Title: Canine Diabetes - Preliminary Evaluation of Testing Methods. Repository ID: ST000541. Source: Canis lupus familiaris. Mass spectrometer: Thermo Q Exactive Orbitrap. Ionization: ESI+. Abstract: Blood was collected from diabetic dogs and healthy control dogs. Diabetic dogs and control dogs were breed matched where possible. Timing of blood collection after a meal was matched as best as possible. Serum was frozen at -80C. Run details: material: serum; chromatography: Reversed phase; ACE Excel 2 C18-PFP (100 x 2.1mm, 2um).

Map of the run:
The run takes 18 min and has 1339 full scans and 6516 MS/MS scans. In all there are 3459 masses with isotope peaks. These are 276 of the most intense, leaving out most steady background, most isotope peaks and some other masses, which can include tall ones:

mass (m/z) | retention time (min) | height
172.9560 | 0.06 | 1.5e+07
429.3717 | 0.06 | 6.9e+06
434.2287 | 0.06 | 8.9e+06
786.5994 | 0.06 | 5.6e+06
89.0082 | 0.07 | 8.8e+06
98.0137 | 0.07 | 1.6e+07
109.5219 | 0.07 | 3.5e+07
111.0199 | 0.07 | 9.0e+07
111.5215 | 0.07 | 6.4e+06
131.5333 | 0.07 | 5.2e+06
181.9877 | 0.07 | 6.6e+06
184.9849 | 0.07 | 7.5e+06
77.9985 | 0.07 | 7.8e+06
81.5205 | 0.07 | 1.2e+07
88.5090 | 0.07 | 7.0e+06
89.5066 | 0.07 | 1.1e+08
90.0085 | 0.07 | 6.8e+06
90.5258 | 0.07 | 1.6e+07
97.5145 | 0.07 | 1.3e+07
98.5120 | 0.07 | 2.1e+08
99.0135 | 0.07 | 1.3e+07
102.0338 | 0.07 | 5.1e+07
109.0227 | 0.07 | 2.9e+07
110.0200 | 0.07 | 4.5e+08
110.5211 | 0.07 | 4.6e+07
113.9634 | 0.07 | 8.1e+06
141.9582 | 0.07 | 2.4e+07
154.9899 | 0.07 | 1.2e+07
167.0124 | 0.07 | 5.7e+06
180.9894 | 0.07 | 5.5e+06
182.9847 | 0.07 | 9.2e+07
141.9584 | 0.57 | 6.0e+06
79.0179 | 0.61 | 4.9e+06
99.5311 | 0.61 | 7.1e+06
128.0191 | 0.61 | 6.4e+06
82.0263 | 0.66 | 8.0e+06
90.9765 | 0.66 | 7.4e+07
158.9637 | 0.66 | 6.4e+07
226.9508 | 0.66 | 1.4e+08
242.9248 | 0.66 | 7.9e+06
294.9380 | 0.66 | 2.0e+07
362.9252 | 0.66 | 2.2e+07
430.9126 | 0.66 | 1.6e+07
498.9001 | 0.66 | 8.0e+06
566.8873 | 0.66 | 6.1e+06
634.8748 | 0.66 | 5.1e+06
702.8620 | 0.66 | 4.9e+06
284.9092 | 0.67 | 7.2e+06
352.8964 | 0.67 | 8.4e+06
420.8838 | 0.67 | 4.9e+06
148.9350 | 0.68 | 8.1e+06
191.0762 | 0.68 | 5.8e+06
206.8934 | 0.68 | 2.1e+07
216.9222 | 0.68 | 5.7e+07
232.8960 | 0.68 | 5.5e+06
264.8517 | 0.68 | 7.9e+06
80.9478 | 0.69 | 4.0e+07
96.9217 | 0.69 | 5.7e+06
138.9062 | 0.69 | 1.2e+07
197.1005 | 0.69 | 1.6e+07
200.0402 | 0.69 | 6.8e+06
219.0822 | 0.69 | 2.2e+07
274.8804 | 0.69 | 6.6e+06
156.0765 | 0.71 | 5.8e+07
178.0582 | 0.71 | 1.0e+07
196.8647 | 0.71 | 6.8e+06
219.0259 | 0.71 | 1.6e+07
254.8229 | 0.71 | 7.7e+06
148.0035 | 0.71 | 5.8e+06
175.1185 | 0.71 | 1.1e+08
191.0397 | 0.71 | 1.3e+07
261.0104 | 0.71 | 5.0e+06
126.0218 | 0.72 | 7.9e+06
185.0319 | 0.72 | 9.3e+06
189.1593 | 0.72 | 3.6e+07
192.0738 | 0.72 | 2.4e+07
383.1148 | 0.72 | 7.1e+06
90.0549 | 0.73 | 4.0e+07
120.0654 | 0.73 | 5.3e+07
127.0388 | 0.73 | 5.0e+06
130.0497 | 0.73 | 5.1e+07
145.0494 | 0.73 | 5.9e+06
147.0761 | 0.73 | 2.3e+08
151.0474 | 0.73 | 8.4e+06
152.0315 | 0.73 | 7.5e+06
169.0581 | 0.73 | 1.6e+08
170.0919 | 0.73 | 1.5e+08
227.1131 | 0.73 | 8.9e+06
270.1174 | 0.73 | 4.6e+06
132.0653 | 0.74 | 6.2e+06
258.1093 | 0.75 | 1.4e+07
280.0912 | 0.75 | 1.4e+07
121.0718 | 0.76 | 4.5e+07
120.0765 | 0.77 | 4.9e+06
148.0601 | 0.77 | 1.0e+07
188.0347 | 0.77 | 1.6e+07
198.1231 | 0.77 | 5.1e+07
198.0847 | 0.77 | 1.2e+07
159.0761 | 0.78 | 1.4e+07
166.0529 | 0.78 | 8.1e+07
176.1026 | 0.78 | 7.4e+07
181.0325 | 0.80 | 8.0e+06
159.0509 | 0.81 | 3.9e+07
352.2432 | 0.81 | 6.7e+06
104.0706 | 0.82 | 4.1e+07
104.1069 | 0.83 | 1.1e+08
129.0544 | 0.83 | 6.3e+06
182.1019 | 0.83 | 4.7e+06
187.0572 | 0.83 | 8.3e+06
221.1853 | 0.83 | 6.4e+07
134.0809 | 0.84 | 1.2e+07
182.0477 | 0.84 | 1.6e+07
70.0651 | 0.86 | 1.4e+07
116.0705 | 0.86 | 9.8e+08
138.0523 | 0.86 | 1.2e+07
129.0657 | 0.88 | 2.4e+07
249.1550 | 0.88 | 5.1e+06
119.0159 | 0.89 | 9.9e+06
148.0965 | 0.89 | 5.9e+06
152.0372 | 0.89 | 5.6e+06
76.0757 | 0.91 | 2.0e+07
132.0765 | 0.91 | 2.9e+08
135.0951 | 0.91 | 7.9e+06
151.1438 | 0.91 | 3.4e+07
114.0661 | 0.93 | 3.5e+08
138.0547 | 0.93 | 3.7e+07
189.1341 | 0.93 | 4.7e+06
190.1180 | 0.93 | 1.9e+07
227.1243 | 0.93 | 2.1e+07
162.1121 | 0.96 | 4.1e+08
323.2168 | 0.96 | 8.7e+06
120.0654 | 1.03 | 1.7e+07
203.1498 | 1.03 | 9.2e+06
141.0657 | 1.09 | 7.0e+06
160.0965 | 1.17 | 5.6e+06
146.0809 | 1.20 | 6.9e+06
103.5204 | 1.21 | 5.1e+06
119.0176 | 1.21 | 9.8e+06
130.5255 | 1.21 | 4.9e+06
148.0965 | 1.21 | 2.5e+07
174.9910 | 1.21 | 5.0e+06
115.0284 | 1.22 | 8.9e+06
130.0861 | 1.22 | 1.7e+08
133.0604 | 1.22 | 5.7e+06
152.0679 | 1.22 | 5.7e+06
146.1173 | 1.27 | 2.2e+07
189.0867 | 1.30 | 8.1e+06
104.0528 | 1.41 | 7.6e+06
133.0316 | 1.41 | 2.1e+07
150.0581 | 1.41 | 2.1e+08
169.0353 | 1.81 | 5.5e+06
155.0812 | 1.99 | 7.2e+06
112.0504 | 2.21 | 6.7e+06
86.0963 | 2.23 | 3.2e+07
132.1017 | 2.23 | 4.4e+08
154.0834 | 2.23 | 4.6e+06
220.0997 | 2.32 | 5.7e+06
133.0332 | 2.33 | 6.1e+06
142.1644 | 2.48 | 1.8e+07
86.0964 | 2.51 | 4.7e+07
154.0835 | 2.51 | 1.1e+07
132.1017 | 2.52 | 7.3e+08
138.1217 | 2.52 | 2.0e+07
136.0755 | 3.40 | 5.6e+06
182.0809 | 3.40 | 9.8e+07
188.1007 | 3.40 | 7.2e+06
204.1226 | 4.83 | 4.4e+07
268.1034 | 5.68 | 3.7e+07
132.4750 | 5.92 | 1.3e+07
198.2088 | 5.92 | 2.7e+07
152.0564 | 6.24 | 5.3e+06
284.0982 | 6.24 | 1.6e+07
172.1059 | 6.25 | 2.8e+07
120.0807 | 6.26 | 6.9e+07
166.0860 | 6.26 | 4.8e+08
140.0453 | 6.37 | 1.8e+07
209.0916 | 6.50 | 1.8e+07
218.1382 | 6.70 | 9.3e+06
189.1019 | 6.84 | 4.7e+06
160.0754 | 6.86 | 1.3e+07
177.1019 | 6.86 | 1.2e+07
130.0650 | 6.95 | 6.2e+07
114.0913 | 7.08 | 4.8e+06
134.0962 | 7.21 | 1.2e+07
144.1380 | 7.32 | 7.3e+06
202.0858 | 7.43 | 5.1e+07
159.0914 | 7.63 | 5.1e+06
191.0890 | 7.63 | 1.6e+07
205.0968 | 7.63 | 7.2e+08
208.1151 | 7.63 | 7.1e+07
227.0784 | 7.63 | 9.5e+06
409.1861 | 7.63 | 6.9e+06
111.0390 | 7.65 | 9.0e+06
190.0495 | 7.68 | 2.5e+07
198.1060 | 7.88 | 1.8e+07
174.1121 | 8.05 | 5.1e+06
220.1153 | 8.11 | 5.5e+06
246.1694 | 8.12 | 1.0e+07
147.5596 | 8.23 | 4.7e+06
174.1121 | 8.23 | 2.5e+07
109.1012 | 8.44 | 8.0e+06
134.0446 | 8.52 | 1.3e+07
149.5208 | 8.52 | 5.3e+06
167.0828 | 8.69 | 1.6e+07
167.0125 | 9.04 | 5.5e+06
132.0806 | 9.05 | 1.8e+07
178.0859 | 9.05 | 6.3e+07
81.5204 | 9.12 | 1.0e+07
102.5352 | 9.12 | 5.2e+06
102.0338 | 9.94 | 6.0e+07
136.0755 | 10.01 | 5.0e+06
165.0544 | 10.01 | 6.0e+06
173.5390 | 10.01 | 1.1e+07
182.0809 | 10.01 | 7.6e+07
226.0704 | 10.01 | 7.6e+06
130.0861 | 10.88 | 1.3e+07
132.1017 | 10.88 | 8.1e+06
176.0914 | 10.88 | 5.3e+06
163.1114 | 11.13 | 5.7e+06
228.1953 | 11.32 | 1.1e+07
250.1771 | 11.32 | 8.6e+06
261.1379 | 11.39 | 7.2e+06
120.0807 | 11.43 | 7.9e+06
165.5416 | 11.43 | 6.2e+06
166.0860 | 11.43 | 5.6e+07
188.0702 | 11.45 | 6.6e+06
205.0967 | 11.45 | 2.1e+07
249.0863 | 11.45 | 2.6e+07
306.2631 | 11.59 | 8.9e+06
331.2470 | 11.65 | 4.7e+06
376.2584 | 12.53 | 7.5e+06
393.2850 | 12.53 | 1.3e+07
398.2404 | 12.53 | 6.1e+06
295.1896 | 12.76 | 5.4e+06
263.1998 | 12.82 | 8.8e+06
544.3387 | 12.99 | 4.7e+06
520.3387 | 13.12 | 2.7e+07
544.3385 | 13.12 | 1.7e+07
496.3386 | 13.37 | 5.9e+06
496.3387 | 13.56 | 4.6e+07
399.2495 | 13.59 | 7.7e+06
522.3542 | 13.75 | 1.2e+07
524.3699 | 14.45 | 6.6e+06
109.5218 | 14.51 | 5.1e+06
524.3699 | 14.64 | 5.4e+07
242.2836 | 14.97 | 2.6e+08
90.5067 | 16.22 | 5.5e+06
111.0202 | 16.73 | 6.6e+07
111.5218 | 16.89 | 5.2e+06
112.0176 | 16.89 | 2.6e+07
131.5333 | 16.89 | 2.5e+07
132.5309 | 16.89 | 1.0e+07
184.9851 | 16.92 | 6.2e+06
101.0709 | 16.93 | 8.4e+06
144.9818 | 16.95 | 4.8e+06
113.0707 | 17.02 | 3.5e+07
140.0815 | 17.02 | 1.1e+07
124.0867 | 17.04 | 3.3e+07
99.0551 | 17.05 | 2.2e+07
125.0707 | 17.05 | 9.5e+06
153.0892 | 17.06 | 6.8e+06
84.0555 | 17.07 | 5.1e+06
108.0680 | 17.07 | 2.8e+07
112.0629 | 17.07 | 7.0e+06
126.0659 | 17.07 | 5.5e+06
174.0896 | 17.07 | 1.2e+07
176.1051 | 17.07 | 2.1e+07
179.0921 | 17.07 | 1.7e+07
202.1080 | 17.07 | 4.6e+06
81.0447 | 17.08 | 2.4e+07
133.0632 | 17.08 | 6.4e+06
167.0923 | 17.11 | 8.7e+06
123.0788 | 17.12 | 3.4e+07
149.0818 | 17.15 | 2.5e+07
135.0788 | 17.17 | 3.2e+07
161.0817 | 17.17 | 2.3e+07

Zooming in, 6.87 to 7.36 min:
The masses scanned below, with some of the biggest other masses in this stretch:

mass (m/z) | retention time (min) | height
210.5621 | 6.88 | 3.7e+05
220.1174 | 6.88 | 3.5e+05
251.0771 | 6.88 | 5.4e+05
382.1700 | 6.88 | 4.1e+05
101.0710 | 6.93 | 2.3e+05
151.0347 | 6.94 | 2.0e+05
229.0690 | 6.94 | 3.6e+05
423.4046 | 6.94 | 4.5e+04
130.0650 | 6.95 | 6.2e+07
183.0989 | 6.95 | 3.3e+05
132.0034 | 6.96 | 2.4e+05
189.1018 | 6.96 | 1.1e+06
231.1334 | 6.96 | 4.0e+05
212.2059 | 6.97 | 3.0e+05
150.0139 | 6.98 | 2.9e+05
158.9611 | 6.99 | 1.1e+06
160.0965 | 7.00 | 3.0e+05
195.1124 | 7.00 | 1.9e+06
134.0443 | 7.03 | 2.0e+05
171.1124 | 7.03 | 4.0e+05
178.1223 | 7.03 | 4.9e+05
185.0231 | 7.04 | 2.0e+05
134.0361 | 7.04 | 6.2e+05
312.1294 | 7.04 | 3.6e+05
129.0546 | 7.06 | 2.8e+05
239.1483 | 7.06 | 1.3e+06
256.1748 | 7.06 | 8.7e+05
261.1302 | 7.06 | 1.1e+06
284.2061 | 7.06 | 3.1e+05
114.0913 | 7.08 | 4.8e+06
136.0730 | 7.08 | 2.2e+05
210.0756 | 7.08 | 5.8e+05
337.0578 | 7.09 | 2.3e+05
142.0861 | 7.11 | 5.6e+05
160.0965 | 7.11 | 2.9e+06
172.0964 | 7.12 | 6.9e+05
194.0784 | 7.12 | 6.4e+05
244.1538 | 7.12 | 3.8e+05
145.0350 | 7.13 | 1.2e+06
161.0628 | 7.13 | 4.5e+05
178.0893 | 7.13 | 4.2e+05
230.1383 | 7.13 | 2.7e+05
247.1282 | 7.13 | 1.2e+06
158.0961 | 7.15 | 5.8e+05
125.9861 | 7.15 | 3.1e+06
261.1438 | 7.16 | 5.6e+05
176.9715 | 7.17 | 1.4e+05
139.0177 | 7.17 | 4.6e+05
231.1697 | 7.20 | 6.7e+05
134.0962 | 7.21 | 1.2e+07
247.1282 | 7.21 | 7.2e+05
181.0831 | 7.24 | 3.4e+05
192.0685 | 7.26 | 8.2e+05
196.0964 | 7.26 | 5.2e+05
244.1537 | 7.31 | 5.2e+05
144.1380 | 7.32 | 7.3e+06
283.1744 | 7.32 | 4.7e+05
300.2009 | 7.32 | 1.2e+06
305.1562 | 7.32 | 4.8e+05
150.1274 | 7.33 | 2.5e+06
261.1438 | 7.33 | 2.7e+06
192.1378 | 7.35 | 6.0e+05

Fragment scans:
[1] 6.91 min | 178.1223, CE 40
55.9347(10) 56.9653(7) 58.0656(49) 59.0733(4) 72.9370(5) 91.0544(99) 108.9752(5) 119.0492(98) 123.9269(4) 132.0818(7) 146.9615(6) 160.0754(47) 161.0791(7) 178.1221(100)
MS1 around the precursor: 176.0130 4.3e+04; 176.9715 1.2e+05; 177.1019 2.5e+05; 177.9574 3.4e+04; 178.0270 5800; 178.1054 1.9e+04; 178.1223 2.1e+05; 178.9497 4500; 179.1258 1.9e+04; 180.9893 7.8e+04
The ion is C11H16NO+. (p = 1.00).
Structure candidates for C11H16NO [M]+, most likely first: trimethyl-(2-oxo-1-phenylethyl)azanium, C[N+](C)(C)C(C=O)c1ccccc1: 9%; (4-formylphenyl)methyl-trimethylazanium, C[N+](C)(C)Cc1ccc(C=O)cc1: 9%; trimethyl(phenacyl)azanium, C[N+](C)(C)CC(=O)c1ccccc1: 7%; not listed: 75%
Peak assignments: 58.0656 C3H8N+ (C8H8O lost); 91.0544 C7H7+ (C4H9NO lost); 119.0492 C8H7O+ (C3H9N lost); 178.1221 C11H16NO+ (precursor)

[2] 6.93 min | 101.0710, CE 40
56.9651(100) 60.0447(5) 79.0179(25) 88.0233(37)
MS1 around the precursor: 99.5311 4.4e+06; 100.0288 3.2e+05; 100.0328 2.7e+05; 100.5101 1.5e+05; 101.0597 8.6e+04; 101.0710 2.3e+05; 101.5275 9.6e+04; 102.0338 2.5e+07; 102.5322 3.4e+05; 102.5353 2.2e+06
Ion formula probably C4H9N2O+. This spectrum alone may not be enough to confirm it. Some main peaks are unassigned, so the spectrum may be mixed. The spectrum may be mixed.

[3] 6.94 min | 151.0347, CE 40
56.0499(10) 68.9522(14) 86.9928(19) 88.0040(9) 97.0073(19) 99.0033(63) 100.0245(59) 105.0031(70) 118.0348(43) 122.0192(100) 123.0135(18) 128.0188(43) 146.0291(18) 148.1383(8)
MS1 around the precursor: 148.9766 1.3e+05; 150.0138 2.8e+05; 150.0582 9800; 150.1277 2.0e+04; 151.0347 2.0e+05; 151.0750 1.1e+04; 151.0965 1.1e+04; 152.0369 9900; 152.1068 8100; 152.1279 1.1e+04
Likely magnesium adduct ion: MgC5H7N2O2+. (p = 0.52)

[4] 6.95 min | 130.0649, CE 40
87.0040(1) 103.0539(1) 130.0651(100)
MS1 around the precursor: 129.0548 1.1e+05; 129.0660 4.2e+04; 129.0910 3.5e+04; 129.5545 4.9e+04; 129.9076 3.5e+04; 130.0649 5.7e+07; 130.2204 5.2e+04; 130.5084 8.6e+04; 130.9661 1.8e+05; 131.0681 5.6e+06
Ion formula probably C9H8N+. May be an in-source fragment. (p = 0.80).
Peak assignments: 103.0539 C8H7+ (HCN lost); 130.0651 C9H8N+ (precursor)

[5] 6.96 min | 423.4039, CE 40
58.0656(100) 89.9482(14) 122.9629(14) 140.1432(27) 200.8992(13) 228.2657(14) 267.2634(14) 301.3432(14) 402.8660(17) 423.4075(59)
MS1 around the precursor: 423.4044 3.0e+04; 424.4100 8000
Tentative formulas, best first: C25H51N4O+ 0.13. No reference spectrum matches.

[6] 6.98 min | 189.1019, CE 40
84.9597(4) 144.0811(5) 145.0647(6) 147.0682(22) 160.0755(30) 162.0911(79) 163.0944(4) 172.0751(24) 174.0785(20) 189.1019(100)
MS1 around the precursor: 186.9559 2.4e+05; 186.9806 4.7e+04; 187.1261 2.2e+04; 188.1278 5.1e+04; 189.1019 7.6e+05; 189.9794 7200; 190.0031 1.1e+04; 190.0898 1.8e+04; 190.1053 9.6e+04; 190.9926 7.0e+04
The ion is C11H13N2O+. (p = 1.00).
Peak assignments: 144.0811 C10H10N+ (CH3NO lost); 145.0647 C10H9O+ (CH4N2 lost); 147.0682 C9H9NO+•; 160.0755 C10H10NO+ (CH3N lost); 162.0911 C10H12NO+ (HCN lost); 172.0751 C11H10NO+ (NH3 lost); 174.0785 C10H10N2O+•; 189.1019 C11H13N2O+ (precursor)

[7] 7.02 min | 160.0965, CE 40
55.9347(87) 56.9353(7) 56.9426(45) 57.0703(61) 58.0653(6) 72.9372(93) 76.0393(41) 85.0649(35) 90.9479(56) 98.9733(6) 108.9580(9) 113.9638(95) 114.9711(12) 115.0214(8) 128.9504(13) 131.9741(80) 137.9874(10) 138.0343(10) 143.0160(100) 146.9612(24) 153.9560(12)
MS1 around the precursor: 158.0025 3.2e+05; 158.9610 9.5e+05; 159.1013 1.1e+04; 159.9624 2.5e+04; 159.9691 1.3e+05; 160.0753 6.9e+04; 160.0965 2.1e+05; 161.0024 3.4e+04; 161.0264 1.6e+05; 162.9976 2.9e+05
C7H14NO3+; most likely C7H13NO3 as [M+H]+. No structure assigned. Some main peaks are unassigned, so the spectrum may be mixed. The spectrum may be mixed.

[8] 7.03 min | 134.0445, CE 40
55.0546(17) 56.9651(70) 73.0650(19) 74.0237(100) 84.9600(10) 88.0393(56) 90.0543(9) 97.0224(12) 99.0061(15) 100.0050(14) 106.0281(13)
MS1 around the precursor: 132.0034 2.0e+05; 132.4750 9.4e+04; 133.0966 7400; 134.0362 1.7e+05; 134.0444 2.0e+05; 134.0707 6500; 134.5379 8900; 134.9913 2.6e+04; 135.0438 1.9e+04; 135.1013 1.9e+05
[M+H]+ of C4H7NO4, probably Aspartic acid, NC(CC(=O)O)C(=O)O.

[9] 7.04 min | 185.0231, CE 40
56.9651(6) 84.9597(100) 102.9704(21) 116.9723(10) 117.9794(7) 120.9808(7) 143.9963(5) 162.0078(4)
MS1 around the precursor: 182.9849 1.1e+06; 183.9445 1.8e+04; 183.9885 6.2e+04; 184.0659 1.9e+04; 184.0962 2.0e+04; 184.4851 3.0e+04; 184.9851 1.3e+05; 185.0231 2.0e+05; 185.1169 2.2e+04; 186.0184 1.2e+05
Likely calcium adduct ion: CaC5H9N2O3+. (p = 0.93) The spectrum may be mixed.

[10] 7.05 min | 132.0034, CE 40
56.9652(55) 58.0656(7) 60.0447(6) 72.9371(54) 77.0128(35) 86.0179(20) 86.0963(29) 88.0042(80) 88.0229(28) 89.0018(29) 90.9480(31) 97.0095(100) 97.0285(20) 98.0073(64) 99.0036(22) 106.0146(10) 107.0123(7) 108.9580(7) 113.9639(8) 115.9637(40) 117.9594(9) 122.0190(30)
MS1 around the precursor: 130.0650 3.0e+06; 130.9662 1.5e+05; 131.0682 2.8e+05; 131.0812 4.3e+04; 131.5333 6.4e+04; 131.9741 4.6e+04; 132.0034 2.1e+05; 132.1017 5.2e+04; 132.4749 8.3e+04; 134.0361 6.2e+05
Formula: undetermined. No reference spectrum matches. The spectrum may be mixed.

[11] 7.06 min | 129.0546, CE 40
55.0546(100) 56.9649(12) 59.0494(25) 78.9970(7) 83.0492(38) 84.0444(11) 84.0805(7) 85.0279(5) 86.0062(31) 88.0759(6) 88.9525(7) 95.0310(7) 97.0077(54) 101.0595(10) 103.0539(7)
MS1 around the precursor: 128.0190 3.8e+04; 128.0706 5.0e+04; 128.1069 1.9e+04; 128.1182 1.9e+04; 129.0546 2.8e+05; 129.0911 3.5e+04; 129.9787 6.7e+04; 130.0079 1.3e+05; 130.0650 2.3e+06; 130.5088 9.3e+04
The ion is C6H9O3+. (p = 1.00).
Structure candidates, most likely first: adipic acid, O=C(O)CCCCC(=O)O as [M+H-H2O]+: 19%; 3,3-dimethyloxolane-2,5-dione, CC1(C)CC(=O)OC1=O as [M+H]+: 5%; 2-Methylglutaric acid, CC(CCC(=O)O)C(=O)O as [M+H-H2O]+: 4%; 3-ethyloxolane-2,5-dione, CCC1CC(=O)OC1=O as [M+H]+: 3%; not listed: 69%
Peak assignments: 55.0546 C4H7+ (C2H2O3 lost); 59.0494 C3H7O+ (C3H2O2 lost); 83.0492 C5H7O+ (CH2O2 lost); 85.0279 C4H5O2+ (C2H4O lost); 101.0595 C5H9O2+ (CO lost)

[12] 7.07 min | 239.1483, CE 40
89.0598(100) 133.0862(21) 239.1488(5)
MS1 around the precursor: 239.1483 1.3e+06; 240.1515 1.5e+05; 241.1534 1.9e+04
[M+H]+ of C10H22O6, probably pentaethylene glycol, OCCOCCOCCOCCOCCO. (p = 0.84). Likely class: Organooxygen compounds.
Structure candidates for C10H22O6 [M+H]+, most likely first: pentaethylene glycol, OCCOCCOCCOCCOCCO: 84%; not listed: 16%
Peak assignments: 89.0598 C4H9O2+ (C6H14O4 lost); 133.0862 C6H13O3+ (C4H10O3 lost); 239.1488 C10H23O6+ (precursor)

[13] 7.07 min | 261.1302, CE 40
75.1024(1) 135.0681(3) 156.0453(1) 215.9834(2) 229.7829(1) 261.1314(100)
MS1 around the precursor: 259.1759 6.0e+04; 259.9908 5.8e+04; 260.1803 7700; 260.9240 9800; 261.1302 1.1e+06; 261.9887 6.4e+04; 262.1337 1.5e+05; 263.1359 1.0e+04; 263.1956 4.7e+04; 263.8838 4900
Comes out with scan 12, and the two masses fit one molecule, C10H22O6, as [M+H]+ there and [M+Na]+ here. So this ion is probably C10H22NaO6+.

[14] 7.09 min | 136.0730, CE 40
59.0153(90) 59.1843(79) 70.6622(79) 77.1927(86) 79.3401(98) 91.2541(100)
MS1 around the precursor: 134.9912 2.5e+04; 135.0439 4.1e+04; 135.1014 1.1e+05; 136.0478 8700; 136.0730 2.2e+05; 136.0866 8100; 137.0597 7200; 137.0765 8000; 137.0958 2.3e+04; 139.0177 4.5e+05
The ion is C6H11NNaO+. This ion alone may not settle the call. Some main peaks are unassigned, so the spectrum may be mixed.

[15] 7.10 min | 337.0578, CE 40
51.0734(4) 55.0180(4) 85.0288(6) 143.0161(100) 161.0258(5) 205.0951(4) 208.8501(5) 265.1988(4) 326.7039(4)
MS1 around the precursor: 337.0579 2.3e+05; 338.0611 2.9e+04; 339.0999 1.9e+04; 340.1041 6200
Ion formula probably C12H17O9S+. (p = 0.68).
Peak assignments: 55.0180 C3H3O+; 85.0288 C4H5O2+; 143.0161 C6H7O2S+ (C6H10O7 lost); 161.0258 C6H9O3S+ (C6H8O6 lost)

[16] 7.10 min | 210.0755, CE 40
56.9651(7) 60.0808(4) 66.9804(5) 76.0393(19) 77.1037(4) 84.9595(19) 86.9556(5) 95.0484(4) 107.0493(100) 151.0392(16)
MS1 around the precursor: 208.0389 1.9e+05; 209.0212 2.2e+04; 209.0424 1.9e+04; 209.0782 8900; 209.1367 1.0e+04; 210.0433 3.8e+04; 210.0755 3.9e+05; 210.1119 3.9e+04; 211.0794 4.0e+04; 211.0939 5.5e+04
[M+H]+ of C10H11NO4, probably 4-Hydroxyphenylacetylglycine, O=C(O)CNC(=O)Cc1ccc(O)cc1. (p = 0.81).
Structure candidates for C10H11NO4 [M+H]+, most likely first: 4-Hydroxyphenylacetylglycine, O=C(O)CNC(=O)Cc1ccc(O)cc1: 81%; not listed: 19%
Peak assignments: 76.0393 C2H6NO2+ (C8H6O2 lost); 95.0484 C6H7O+ (C4H5NO3 lost); 107.0493 C7H7O+ hydroxybenzyl; 151.0392 C8H7O3+ (C2H5NO lost)

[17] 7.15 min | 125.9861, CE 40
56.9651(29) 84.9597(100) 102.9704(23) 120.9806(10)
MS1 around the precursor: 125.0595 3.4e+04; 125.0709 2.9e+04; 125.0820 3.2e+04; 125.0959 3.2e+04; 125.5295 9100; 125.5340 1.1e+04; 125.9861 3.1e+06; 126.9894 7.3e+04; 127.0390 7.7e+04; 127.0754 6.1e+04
Likely calcium adduct ion: CaC3H4NO2+. (p = 0.65)

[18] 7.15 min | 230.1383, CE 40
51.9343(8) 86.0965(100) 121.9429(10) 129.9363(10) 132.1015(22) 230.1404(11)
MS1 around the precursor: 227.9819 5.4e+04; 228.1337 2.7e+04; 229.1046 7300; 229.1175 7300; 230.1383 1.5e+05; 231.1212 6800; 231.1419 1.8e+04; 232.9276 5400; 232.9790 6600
The ion is C11H20NO4+. (p = 0.92). Likely class: Carboxylic acids and derivatives.
Peak assignments: 86.0965 C5H12N+ (C6H8O4 lost); 132.1015 C6H14NO2+ (C5H6O2 lost); 230.1404 C11H20NO4+ (precursor)

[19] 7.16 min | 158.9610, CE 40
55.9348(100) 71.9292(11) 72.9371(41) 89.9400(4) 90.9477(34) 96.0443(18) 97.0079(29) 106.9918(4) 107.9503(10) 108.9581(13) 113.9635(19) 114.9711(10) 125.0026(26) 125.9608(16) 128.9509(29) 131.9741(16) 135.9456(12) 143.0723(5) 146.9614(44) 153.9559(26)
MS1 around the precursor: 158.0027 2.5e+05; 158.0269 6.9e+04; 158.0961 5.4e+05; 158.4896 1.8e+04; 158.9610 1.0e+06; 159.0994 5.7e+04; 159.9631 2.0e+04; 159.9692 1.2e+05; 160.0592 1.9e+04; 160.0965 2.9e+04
Reads as inorganic or metal-containing ion. (p = 0.80)

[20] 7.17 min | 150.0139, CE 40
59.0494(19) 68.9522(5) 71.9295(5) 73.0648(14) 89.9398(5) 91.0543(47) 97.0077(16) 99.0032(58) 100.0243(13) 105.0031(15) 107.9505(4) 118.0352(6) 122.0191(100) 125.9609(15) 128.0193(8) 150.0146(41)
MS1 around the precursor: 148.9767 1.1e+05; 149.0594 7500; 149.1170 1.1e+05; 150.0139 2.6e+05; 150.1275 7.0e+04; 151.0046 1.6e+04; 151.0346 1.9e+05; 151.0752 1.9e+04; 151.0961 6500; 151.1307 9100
Neutral losses: CO to 122.0191. Formula: undetermined. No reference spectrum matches.

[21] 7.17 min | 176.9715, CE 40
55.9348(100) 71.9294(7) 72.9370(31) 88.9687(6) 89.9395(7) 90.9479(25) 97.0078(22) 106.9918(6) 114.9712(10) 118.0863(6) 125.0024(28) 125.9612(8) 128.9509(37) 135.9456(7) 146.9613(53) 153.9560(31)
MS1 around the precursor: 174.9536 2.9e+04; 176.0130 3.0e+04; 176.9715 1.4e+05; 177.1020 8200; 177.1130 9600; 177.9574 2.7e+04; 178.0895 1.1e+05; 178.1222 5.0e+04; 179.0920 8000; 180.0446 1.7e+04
Reads as inorganic or metal-containing ion. (p = 0.80)

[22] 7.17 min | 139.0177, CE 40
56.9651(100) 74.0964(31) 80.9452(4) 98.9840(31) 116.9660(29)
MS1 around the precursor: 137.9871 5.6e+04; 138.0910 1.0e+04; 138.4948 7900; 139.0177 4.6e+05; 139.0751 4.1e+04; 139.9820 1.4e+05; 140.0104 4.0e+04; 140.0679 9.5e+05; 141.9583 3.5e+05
Reads as inorganic or metal-containing ion. (p = 0.80)

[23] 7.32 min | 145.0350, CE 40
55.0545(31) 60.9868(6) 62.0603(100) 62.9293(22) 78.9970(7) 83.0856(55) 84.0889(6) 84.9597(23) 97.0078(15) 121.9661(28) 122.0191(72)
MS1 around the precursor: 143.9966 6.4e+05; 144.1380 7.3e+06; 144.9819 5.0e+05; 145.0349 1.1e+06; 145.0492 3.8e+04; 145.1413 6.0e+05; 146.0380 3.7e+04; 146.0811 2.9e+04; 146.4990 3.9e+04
Formula: undetermined. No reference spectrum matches. The spectrum may be mixed.

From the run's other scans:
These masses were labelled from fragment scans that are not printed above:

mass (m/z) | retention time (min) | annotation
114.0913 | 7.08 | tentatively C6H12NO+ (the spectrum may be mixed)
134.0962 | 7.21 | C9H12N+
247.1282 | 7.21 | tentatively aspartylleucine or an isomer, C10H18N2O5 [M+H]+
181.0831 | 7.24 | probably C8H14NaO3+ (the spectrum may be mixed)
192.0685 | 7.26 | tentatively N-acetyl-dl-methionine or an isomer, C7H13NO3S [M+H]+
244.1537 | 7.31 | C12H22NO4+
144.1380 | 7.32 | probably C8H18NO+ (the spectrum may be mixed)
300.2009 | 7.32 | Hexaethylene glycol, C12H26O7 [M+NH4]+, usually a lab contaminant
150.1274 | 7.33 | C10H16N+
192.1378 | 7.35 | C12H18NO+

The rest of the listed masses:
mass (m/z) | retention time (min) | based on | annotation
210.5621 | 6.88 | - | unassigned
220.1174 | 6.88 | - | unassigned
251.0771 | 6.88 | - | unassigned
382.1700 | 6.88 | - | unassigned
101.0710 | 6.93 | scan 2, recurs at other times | tentatively C4H9N2O+ (the spectrum may be mixed) (perhaps background, or a peak's tail)
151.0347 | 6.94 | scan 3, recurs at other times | probably a magnesium adduct ion (perhaps background, or a peak's tail)
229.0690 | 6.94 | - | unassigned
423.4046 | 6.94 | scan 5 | unassigned
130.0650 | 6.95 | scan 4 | tentatively C9H8N+
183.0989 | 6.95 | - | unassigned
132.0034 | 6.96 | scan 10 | unassigned
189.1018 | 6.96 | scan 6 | C11H13N2O+
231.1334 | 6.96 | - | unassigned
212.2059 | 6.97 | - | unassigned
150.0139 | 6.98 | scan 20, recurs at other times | unassigned (perhaps background, or a peak's tail)
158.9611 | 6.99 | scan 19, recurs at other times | probably an inorganic or metal-containing ion (perhaps background, or a peak's tail)
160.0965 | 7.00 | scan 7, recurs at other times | probably C7H13NO3 [M+H]+ (the spectrum may be mixed) (perhaps background, or a peak's tail)
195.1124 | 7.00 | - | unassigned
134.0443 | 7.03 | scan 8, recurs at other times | likely Aspartic acid, C4H7NO4 [M+H]+ (perhaps background, or a peak's tail)
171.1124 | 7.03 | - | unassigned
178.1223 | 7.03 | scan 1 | C11H16NO+
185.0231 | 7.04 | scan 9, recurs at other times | probably a calcium adduct ion (perhaps background, or a peak's tail)
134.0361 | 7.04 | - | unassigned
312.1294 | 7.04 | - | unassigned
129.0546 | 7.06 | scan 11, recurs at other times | C6H9O3+ (perhaps background, or a peak's tail)
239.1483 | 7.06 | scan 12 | likely pentaethylene glycol, C10H22O6 [M+H]+, usually a lab contaminant
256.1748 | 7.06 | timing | probably [M+NH4]+ of the molecule that gives 239.1483 (likely pentaethylene glycol), usually a lab contaminant
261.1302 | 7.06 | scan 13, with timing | probably [M+Na]+ of the molecule that gives 239.1483 (likely pentaethylene glycol), usually a lab contaminant
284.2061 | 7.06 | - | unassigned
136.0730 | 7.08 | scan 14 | probably C6H11NNaO+ (the spectrum may be mixed)
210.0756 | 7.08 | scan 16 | likely 4-Hydroxyphenylacetylglycine, C10H11NO4 [M+H]+
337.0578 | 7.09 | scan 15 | tentatively C12H17O9S+
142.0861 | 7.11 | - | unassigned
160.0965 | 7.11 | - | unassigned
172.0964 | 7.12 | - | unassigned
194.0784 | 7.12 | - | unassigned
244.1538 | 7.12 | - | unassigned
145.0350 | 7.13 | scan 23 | unassigned
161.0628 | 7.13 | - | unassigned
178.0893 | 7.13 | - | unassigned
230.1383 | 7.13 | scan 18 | C11H20NO4+
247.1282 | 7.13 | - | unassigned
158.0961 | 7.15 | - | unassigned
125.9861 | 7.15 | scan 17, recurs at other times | probably a calcium adduct ion (perhaps background, or a peak's tail)
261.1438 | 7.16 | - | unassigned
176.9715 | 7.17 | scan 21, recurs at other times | probably an inorganic or metal-containing ion (perhaps background, or a peak's tail)
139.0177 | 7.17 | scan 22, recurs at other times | probably an inorganic or metal-containing ion (perhaps background, or a peak's tail)
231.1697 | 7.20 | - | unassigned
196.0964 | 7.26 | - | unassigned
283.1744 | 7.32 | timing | probably [M+H]+ of the molecule that gives 300.2009 (Hexaethylene glycol), usually a lab contaminant
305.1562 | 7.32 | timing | probably [M+Na]+ of the molecule that gives 300.2009 (Hexaethylene glycol), usually a lab contaminant
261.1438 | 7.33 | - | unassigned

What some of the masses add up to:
- At 7.06 min, 3 masses probably come from one molecule, likely pentaethylene glycol (C10H22O6), usually a lab contaminant: 239.1483 [M+H]+, 261.1302 [M+Na]+ and 256.1748 [M+NH4]+.
- At 7.32 min, 3 masses probably come from one molecule, Hexaethylene glycol (C12H26O7), usually a lab contaminant: 300.2009 [M+NH4]+, 283.1744 [M+H]+ and 305.1562 [M+Na]+.